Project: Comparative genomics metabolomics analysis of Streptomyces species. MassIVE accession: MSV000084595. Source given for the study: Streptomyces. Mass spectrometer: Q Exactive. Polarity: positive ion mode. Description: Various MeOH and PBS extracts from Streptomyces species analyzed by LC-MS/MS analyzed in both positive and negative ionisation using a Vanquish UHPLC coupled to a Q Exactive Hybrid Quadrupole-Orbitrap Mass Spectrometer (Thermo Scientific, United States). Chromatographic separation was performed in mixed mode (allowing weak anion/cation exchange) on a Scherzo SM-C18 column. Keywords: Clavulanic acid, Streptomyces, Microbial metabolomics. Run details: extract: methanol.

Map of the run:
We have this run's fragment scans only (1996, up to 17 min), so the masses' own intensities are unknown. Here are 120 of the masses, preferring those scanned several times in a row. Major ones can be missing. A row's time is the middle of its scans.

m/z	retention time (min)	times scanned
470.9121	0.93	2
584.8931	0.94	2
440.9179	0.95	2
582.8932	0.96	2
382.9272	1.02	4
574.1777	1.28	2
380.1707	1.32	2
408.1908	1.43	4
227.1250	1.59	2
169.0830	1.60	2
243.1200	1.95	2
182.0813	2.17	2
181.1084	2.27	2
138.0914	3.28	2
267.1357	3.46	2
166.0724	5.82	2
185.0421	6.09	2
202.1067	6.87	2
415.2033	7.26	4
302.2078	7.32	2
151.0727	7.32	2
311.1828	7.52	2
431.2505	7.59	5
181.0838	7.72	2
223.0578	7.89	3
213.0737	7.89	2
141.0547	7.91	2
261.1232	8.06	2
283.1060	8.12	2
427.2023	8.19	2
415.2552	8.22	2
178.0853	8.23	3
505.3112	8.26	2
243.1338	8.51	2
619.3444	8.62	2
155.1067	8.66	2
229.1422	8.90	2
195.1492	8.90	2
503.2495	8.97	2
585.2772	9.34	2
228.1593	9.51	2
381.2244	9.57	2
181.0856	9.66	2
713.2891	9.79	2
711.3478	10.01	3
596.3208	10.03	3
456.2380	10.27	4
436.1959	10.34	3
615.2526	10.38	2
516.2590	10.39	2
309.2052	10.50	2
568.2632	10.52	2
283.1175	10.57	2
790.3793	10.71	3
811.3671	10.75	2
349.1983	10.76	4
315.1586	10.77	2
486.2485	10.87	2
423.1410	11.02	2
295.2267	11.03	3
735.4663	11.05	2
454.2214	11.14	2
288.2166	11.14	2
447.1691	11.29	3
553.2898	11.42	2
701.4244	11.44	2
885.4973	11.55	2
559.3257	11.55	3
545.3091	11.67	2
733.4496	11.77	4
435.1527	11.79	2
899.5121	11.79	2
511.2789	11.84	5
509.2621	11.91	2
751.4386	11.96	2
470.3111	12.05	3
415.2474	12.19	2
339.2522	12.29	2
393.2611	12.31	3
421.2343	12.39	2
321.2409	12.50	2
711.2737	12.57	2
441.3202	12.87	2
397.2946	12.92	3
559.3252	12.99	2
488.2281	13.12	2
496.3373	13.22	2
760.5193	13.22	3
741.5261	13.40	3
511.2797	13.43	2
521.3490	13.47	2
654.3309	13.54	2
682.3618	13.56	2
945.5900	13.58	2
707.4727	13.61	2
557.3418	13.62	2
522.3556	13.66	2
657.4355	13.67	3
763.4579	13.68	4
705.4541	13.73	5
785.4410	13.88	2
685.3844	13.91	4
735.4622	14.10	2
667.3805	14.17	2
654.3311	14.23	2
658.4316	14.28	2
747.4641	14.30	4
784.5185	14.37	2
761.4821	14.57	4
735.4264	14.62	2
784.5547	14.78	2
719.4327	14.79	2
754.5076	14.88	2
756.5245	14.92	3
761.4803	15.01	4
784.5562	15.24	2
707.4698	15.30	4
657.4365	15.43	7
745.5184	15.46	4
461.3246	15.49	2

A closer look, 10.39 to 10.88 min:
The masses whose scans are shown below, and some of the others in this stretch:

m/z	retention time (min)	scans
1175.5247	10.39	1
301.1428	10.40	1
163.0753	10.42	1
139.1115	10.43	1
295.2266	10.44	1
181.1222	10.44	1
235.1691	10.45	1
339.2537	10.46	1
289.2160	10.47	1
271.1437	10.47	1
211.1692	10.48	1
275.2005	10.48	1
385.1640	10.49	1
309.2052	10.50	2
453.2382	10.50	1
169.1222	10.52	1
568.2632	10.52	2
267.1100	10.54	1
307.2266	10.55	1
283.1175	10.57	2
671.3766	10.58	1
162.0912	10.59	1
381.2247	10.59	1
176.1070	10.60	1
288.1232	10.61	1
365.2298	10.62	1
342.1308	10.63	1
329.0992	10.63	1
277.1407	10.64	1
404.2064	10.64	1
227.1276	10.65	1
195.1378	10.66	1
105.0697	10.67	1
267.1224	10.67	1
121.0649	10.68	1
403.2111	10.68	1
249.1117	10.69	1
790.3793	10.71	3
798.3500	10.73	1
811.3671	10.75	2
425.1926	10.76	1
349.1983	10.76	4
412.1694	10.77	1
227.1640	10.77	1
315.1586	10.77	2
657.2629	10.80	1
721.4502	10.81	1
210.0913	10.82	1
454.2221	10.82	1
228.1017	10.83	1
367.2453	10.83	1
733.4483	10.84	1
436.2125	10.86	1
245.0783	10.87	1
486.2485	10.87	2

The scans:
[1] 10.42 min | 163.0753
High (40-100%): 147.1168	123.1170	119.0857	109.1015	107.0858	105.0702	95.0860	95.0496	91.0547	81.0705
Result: Ion formula C10H11O2+; adduct and structure open. Estimated probability 1.00.
Annotated peaks: m/z 119.0857 C9H11+ (CO2 lost); m/z 107.0858 C8H11+ (C2O2 lost); m/z 105.0702 C8H9+ (C2H2O2 lost); m/z 95.0496 C6H7O+ (C4H4O lost); m/z 91.0547 C7H7+ (C3H4O2 lost); m/z 81.0705 C6H9+ (C4H2O2 lost)

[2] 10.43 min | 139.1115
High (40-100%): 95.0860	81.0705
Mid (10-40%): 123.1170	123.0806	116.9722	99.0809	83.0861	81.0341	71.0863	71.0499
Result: Ion formula C9H15O+; adduct and structure open. Estimated probability 0.99.
Annotated peaks: m/z 123.0806 C8H11O+ (CH4 lost); m/z 99.0809 C6H11O+ (C3H4 lost); m/z 95.0860 C7H11+ (C2H4O lost); m/z 83.0861 C6H11+ (C3H4O lost); m/z 81.0705 C6H9+ (C3H6O lost); m/z 81.0341 C5H5O+ (C4H10 lost); m/z 71.0863 C5H11+ (C4H4O lost); m/z 71.0499 C4H7O+ (C5H8 lost)

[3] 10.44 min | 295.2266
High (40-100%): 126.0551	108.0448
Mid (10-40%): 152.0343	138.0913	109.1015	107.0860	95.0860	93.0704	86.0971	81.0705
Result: By mass alone: 109.1015 C8H13+, 107.0860 C8H11+, 95.0860 C7H11+, 93.0704 C7H9+, 86.0971 C5H12N+, 81.0705 C6H9+. No confident formula. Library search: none.

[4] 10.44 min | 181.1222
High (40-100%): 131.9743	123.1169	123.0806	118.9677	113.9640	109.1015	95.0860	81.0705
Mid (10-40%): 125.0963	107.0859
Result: Ion formula C11H17O2+; adduct and structure open. Estimated probability 0.92.
Annotated peaks: m/z 125.0963 C8H13O+ (C3H4O lost); m/z 123.1169 C9H15+ (C2H2O2 lost); m/z 123.0806 C8H11O+ (C3H6O lost); m/z 109.1015 C8H13+ (C3H4O2 lost); m/z 107.0859 C8H11+ (C3H6O2 lost); m/z 95.0860 C7H11+ (C4H6O2 lost); m/z 81.0705 C6H9+

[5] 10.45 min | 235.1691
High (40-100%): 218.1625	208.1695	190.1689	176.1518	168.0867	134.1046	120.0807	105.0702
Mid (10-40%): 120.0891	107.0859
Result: By mass alone: 107.0859 C8H11+, 105.0702 C8H9+. No confident formula. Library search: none.

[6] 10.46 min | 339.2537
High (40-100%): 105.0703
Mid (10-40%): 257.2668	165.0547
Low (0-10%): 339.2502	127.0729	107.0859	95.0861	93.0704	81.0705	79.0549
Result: Best ion formula, uncertain: C20H35O4+. Estimated probability 0.85.
Annotated peaks: m/z 339.2502 precursor; m/z 165.0547 C9H9O3+; m/z 107.0859 C8H11+; m/z 105.0703 C8H9+; m/z 95.0861 C7H11+; m/z 93.0704 C7H9+; m/z 81.0705 C6H9+; m/z 79.0549 C6H7+

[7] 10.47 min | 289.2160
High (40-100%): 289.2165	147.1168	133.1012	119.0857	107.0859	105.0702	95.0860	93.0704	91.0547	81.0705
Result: Ion formula C19H29O2+; adduct and structure open. Estimated probability 1.00.
Annotated peaks: m/z 289.2165 precursor; m/z 147.1168 C11H15+; m/z 133.1012 C10H13+; m/z 119.0857 C9H11+; m/z 107.0859 C8H11+; m/z 105.0702 C8H9+; m/z 95.0860 C7H11+; m/z 93.0704 C7H9+; m/z 91.0547 C7H7+; m/z 81.0705 C6H9+

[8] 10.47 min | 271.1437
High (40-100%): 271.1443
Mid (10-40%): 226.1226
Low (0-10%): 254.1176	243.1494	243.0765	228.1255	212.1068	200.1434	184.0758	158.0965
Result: Level 4: C16H18N2O2 | [M+H]+.
Annotated peaks: m/z 271.1443 precursor; m/z 254.1176 C16H16NO2+ (NH3 lost); m/z 243.1494 C15H19N2O+ (CO lost); m/z 228.1255 C14H16N2O+•; m/z 226.1226 C15H16NO+ (CH3NO lost); m/z 212.1068 C14H14NO+ (C2H5NO lost); m/z 200.1434 C14H18N+ (C2HNO2 lost); m/z 184.0758 C12H10NO+ (C4H9NO lost); m/z 158.0965 C11H12N+

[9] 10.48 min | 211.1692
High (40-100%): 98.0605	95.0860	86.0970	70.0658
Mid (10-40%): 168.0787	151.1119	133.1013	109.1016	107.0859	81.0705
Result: By mass alone: 151.1119 C10H15O+, 109.1016 C8H13+, 107.0859 C8H11+, 95.0860 C7H11+, 81.0705 C6H9+. No confident formula. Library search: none.

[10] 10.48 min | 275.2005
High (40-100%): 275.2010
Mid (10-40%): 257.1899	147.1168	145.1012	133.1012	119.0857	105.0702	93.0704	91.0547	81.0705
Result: Level 4: C18H27O2+.
Annotated peaks: m/z 275.2010 precursor; m/z 257.1899 C18H25O+ (H2O lost); m/z 147.1168 C11H15+; m/z 145.1012 C11H13+; m/z 133.1012 C10H13+; m/z 119.0857 C9H11+; m/z 105.0702 C8H9+; m/z 93.0704 C7H9+; m/z 91.0547 C7H7+; m/z 81.0705 C6H9+

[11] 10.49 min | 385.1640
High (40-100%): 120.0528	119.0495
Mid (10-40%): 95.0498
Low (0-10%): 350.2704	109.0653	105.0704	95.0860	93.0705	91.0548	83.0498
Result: Ion C22H25O6+, likely [M+H]+ of C22H24O6; structure open. Estimated probability 0.87.
Annotated peaks: m/z 119.0495 C8H7O+; m/z 109.0653 C7H9O+; m/z 105.0704 C8H9+; m/z 95.0860 C7H11+; m/z 95.0498 C6H7O+; m/z 93.0705 C7H9+; m/z 91.0548 C7H7+; m/z 83.0498 C5H7O+

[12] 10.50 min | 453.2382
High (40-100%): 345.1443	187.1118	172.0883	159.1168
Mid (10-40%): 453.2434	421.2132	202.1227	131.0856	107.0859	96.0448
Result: Ion formula C26H33N2O5+; adduct and structure open. Estimated probability 0.92.
Annotated peaks: m/z 453.2434 precursor; m/z 421.2132 C25H29N2O4+ (CH4O lost); m/z 345.1443 C18H21N2O5+; m/z 202.1227 C13H16NO+; m/z 187.1118 C13H15O+; m/z 172.0883 C12H12O+•; m/z 159.1168 C12H15+; m/z 131.0856 C10H11+; m/z 107.0859 C8H11+; m/z 96.0448 C5H6NO+

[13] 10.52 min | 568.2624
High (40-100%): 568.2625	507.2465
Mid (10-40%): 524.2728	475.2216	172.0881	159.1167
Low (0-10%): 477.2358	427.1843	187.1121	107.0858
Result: Ion C28H39N3NaO8+, likely [M+Na]+ of C28H39N3O8; structure open. Estimated probability 0.89.
Candidates for C28H39N3O8 [M+Na]+, with the chance of each: COC1C=CC=C(C)C(=O)NC2=CC(=O)C(N)=C(CC(C)CC(OC)C(O)C(C)C=C(C)C1OC(N)=O)C2=O: 15%; something else: 85%
Annotated peaks: m/z 568.2625 precursor; m/z 524.2728 C27H39N3NaO6+ (CO2 lost); m/z 507.2465 C27H36N2NaO6+ (CH3NO2 lost); m/z 477.2358 C26H34N2NaO5+ (C2H5NO3 lost); m/z 475.2216 C26H32N2NaO5+ (C2H7NO3 lost); m/z 427.1843 C21H28N2NaO6+; m/z 187.1121 C13H15O+; m/z 172.0881 C10H10N3+; m/z 159.1167 C12H15+; m/z 107.0858 C8H11+

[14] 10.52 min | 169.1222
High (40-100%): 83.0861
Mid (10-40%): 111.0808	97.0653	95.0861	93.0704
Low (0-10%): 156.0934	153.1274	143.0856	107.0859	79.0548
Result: Ion C10H17O2+, likely [M+H]+ of C10H16O2; structure open. Estimated probability 0.77.
Annotated peaks: m/z 111.0808 C7H11O+ (C3H6O lost); m/z 107.0859 C8H11+ (C2H6O2 lost); m/z 97.0653 C6H9O+ (C4H8O lost); m/z 95.0861 C7H11+ (C3H6O2 lost); m/z 93.0704 C7H9+ (C3H8O2 lost); m/z 83.0861 C6H11+ (C4H6O2 lost); m/z 79.0548 C6H7+ (C4H10O2 lost)

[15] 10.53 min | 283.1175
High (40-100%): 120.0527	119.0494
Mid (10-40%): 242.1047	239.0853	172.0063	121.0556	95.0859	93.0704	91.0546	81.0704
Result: Ion C14H19O6+, likely [M+H]+ of C14H18O6; structure open. Estimated probability 0.83. Class: Benzene and substituted derivatives.
Annotated peaks: m/z 119.0494 C8H7O+; m/z 95.0859 C7H11+; m/z 93.0704 C7H9+; m/z 91.0546 C7H7+; m/z 81.0704 C6H9+

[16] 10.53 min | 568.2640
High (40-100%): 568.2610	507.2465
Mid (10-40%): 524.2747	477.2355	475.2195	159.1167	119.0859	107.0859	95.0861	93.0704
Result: Ion C28H39N3NaO8+, likely [M+Na]+ of C28H39N3O8; structure open. Estimated probability 0.87.
Candidates for C28H39N3O8 [M+Na]+, with the chance of each: COC1C=CC=C(C)C(=O)NC2=CC(=O)C(N)=C(CC(C)CC(OC)C(O)C(C)C=C(C)C1OC(N)=O)C2=O: 15%; something else: 85%
Annotated peaks: m/z 568.2610 precursor; m/z 524.2747 C27H39N3NaO6+ (CO2 lost); m/z 507.2465 C27H36N2NaO6+ (CH3NO2 lost); m/z 477.2355 C26H34N2NaO5+ (C2H5NO3 lost); m/z 159.1167 C12H15+; m/z 119.0859 C9H11+; m/z 107.0859 C8H11+; m/z 95.0861 C7H11+; m/z 93.0704 C7H9+

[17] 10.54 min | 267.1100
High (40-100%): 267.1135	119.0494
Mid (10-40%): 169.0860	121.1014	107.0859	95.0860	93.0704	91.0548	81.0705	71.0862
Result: Ion C16H15N2O2+, likely [M+H]+ of C16H14N2O2; structure open. Estimated probability 0.71.
Annotated peaks: m/z 267.1135 precursor; m/z 119.0494 C8H7O+; m/z 107.0859 C8H11+; m/z 93.0704 C7H9+; m/z 91.0548 C7H7+; m/z 81.0705 C6H9+

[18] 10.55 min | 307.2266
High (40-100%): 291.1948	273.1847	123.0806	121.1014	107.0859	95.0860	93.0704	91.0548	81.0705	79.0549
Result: Ion formula C19H31O3+; adduct and structure open. Estimated probability 1.00.
Annotated peaks: m/z 273.1847 C18H25O2+; m/z 123.0806 C8H11O+; m/z 121.1014 C9H13+; m/z 107.0859 C8H11+; m/z 95.0860 C7H11+; m/z 93.0704 C7H9+; m/z 91.0548 C7H7+; m/z 81.0705 C6H9+; m/z 79.0549 C6H7+

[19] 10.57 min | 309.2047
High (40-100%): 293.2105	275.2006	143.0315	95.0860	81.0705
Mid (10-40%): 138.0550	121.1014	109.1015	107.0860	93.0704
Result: By mass alone: 121.1014 C9H13+, 109.1015 C8H13+, 107.0860 C8H11+, 95.0860 C7H11+, 93.0704 C7H9+, 81.0705 C6H9+. No confident formula. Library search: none.

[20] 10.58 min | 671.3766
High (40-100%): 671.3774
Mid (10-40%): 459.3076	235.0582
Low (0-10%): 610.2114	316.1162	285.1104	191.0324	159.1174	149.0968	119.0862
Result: By mass alone: 159.1174 C12H15+, 149.0968 C10H13O+, 119.0862 C9H11+. No confident formula. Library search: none.

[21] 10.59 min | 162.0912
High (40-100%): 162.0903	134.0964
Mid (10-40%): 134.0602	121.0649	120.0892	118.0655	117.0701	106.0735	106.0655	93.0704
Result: Ion formula C10H12NO+; adduct and structure open. Estimated probability 0.99.
Annotated peaks: m/z 162.0903 precursor; m/z 134.0964 C9H12N+ (CO lost); m/z 134.0602 C8H8NO+ (C2H4 lost); m/z 121.0649 C8H9O+ (C2H3N lost); m/z 118.0655 C8H8N+ (C2H4O lost); m/z 117.0701 C9H9+ (CH3NO lost); m/z 106.0655 C7H8N+ (C3H4O lost); m/z 93.0704 C7H9+ (C3H3NO lost)

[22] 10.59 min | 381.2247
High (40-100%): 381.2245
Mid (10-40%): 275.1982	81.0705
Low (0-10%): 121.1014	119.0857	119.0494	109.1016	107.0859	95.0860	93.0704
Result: By mass alone: 121.1014 C9H13+, 119.0857 C9H11+, 109.1016 C8H13+, 107.0859 C8H11+, 95.0860 C7H11+, 93.0704 C7H9+, 81.0705 C6H9+. Candidate ion formulas, none certain: C19H34NaO6+, score 0.10. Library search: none. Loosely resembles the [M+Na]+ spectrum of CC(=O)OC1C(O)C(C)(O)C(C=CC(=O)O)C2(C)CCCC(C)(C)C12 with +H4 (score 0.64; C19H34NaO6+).

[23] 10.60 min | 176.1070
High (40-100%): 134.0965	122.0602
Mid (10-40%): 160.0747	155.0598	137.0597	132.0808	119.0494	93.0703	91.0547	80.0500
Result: Ion formula C11H14NO+; adduct and structure open. Estimated probability 1.00.
Annotated peaks: m/z 134.0965 C9H12N+ (C2H2O lost); m/z 132.0808 C9H10N+ (C2H4O lost); m/z 122.0602 C7H8NO+ (C4H6 lost); m/z 119.0494 C8H7O+ (C3H7N lost); m/z 93.0703 C7H9+ (C4H5NO lost); m/z 91.0547 C7H7+ (C4H7NO lost); m/z 80.0500 C5H6N+ (C6H8O lost)

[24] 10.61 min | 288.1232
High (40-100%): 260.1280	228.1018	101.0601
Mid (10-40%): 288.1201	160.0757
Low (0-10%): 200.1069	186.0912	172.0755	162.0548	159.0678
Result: Ion formula C16H18NO4+; adduct and structure open. Estimated probability 0.99.
Annotated peaks: m/z 260.1280 C15H18NO3+ (CO lost); m/z 228.1018 C14H14NO2+ (C2H4O2 lost); m/z 200.1069 C13H14NO+ (C3H4O3 lost); m/z 172.0755 C11H10NO+; m/z 162.0548 C9H8NO2+; m/z 160.0757 C10H10NO+; m/z 101.0601 C5H9O2+

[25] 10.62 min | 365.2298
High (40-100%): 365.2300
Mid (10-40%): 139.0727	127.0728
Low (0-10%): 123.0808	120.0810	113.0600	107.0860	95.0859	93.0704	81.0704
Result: By mass alone: 123.0808 C8H11O+, 120.0810 C8H10N+, 113.0600 C6H9O2+, 107.0860 C8H11+, 95.0859 C7H11+, 93.0704 C7H9+, 81.0704 C6H9+. Candidate ion formulas, none certain: C19H34NaO5+, score 0.11. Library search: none.

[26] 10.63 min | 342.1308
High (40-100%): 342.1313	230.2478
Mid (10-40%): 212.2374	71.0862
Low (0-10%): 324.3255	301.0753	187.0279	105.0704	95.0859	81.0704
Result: By mass alone: 95.0859 C7H11+, 81.0704 C6H9+, 71.0862 C5H11+. No confident formula. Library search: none.

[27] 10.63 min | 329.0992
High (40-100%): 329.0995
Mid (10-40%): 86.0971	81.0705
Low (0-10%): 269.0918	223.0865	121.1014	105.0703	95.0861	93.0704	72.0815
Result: By mass alone: 121.1014 C9H13+, 105.0703 C8H9+, 95.0861 C7H11+, 93.0704 C7H9+, 86.0971 C5H12N+, 81.0705 C6H9+. No confident formula. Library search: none.

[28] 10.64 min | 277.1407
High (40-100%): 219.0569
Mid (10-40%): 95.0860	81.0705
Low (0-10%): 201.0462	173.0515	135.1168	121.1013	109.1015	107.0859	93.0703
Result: Ion formula C14H22NaO4+; adduct and structure open. Another ion of the same compound would help confirm this. Some main peaks are unassigned, so the spectrum may be mixed.

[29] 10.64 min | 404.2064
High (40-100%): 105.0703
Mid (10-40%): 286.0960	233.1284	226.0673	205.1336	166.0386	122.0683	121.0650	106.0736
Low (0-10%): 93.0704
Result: Ion formula C22H30NO6+; adduct and structure open. This scan alone may not settle the call.

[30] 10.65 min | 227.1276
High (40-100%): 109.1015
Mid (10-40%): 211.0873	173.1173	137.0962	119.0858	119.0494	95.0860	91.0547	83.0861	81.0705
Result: Losses from the precursor: C5H8O4 to 95.0860, C6H10O4 to 81.0705. By mass alone: 173.1173 C9H17O3+, 137.0962 C9H13O+, 119.0858 C9H11+, 109.1015 C8H13+, 95.0860 C7H11+, 91.0547 C7H7+, 83.0861 C6H11+, 81.0705 C6H9+. No confident formula. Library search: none.

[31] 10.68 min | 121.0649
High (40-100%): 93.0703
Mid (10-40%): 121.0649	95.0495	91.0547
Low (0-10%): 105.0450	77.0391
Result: Ion formula C8H9O+; adduct and structure open. Estimated probability 1.00. Class: Benzene and substituted derivatives.
Annotated peaks: m/z 121.0649 precursor; m/z 95.0495 C6H7O+ (C2H2 lost); m/z 93.0703 C7H9+ (CO lost); m/z 91.0547 C7H7+ (CH2O lost)

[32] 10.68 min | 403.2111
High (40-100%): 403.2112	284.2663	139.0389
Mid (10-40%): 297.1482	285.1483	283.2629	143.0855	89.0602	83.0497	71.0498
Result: Ion formula C23H31O6+; adduct and structure open. Estimated probability 1.00.
Annotated peaks: m/z 403.2112 precursor; m/z 297.1482 C19H21O3+; m/z 285.1483 C18H21O3+; m/z 143.0855 C11H11+; m/z 139.0389 C7H7O3+; m/z 83.0497 C5H7O+; m/z 71.0498 C4H7O+

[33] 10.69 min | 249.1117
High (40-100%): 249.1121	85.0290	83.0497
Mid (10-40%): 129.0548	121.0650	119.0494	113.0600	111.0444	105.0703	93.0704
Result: Best ion formula, uncertain: C14H17O4+. Estimated probability 0.79.
Annotated peaks: m/z 249.1121 precursor; m/z 129.0548 C6H9O3+; m/z 121.0650 C8H9O+; m/z 119.0494 C8H7O+; m/z 113.0600 C6H9O2+; m/z 111.0444 C6H7O2+; m/z 105.0703 C8H9+; m/z 93.0704 C7H9+; m/z 85.0290 C4H5O2+; m/z 83.0497 C5H7O+

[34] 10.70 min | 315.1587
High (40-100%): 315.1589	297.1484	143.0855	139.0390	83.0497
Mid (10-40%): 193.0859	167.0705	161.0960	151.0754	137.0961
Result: Ion formula C19H23O4+; adduct and structure open. Estimated probability 0.99.
Annotated peaks: m/z 315.1589 precursor; m/z 297.1484 C19H21O3+ (H2O lost); m/z 193.0859 C11H13O3+; m/z 167.0705 C9H11O3+; m/z 161.0960 C11H13O+; m/z 151.0754 C9H11O2+; m/z 143.0855 C11H11+; m/z 139.0390 C7H7O3+; m/z 137.0961 C9H13O+; m/z 83.0497 C5H7O+

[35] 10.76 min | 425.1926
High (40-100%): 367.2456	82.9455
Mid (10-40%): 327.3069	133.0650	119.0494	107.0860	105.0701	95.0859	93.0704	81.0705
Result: By mass alone: 107.0860 C8H11+, 105.0701 C8H9+, 95.0859 C7H11+, 93.0704 C7H9+, 81.0705 C6H9+. No confident formula. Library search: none.

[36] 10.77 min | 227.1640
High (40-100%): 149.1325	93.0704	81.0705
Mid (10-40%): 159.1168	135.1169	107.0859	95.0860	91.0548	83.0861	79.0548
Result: Ion formula C13H23O3+; adduct and structure open. Estimated probability 1.00.
Annotated peaks: m/z 159.1168 C12H15+; m/z 149.1325 C11H17+ (C2H6O3 lost); m/z 135.1169 C10H15+ (C3H8O3 lost); m/z 107.0859 C8H11+; m/z 95.0860 C7H11+; m/z 93.0704 C7H9+; m/z 91.0548 C7H7+; m/z 83.0861 C6H11+; m/z 81.0705 C6H9+; m/z 79.0548 C6H7+

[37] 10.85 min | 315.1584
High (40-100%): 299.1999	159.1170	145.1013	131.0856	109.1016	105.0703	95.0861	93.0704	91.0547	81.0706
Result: By mass alone: 159.1170 C12H15+, 145.1013 C11H13+, 131.0856 C10H11+, 109.1016 C8H13+, 105.0703 C8H9+, 95.0861 C7H11+, 93.0704 C7H9+, 91.0547 C7H7+, 81.0706 C6H9+. No confident formula. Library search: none.

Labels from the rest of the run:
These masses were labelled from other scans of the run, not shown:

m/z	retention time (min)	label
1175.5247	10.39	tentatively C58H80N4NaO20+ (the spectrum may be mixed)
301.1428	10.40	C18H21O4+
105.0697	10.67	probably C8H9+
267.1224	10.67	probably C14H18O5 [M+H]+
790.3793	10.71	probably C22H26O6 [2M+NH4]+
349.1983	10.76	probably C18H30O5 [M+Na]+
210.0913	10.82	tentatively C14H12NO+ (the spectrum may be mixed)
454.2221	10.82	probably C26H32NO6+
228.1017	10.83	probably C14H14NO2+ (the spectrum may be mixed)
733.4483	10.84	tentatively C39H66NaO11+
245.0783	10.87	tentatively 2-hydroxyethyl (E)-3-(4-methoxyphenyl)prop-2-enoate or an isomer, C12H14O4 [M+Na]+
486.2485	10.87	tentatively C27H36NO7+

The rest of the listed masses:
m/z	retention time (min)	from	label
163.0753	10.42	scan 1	C10H11O2+
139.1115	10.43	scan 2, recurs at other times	C9H15O+ (perhaps background, or a peak's tail)
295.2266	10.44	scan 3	unknown
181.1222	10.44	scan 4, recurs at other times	C11H17O2+ (perhaps background, or a peak's tail)
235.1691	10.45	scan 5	unknown
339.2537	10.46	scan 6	tentatively C20H35O4+
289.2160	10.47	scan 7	C19H29O2+
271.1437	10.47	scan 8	probably C16H18N2O2 [M+H]+
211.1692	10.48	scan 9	unknown
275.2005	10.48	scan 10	C18H27O2+
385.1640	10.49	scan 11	probably C22H24O6 [M+H]+
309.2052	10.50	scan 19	unknown
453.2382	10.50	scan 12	C26H33N2O5+
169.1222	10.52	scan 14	probably C10H16O2 [M+H]+
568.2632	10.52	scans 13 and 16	probably C28H39N3O8 [M+Na]+
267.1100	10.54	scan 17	probably C16H14N2O2 [M+H]+
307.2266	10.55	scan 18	C19H31O3+
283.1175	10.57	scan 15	probably C14H18O6 [M+H]+
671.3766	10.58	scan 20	unknown
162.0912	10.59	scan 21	C10H12NO+
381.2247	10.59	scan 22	unknown
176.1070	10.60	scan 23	C11H14NO+
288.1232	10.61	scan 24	C16H18NO4+
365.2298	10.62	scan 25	unknown
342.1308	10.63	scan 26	unknown
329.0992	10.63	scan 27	unknown
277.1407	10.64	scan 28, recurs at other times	probably C14H22NaO4+ (the spectrum may be mixed) (perhaps background, or a peak's tail)
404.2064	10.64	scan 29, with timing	probably [M+NH4]+ of the molecule that gives 790.3793 (C22H26O6)
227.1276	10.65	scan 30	unknown
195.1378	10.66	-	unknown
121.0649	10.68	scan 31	C8H9O+
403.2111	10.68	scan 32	C23H31O6+
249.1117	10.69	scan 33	tentatively C14H17O4+
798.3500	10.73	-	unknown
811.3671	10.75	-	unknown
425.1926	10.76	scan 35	unknown
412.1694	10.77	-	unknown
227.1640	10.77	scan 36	C13H23O3+
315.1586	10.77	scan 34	C19H23O4+
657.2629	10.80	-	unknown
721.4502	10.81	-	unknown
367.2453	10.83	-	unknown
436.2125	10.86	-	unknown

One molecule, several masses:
- At 10.71 min, 2 masses probably come from one molecule, C22H26O6: 790.3793 [2M+NH4]+ and 404.2064 [M+NH4]+.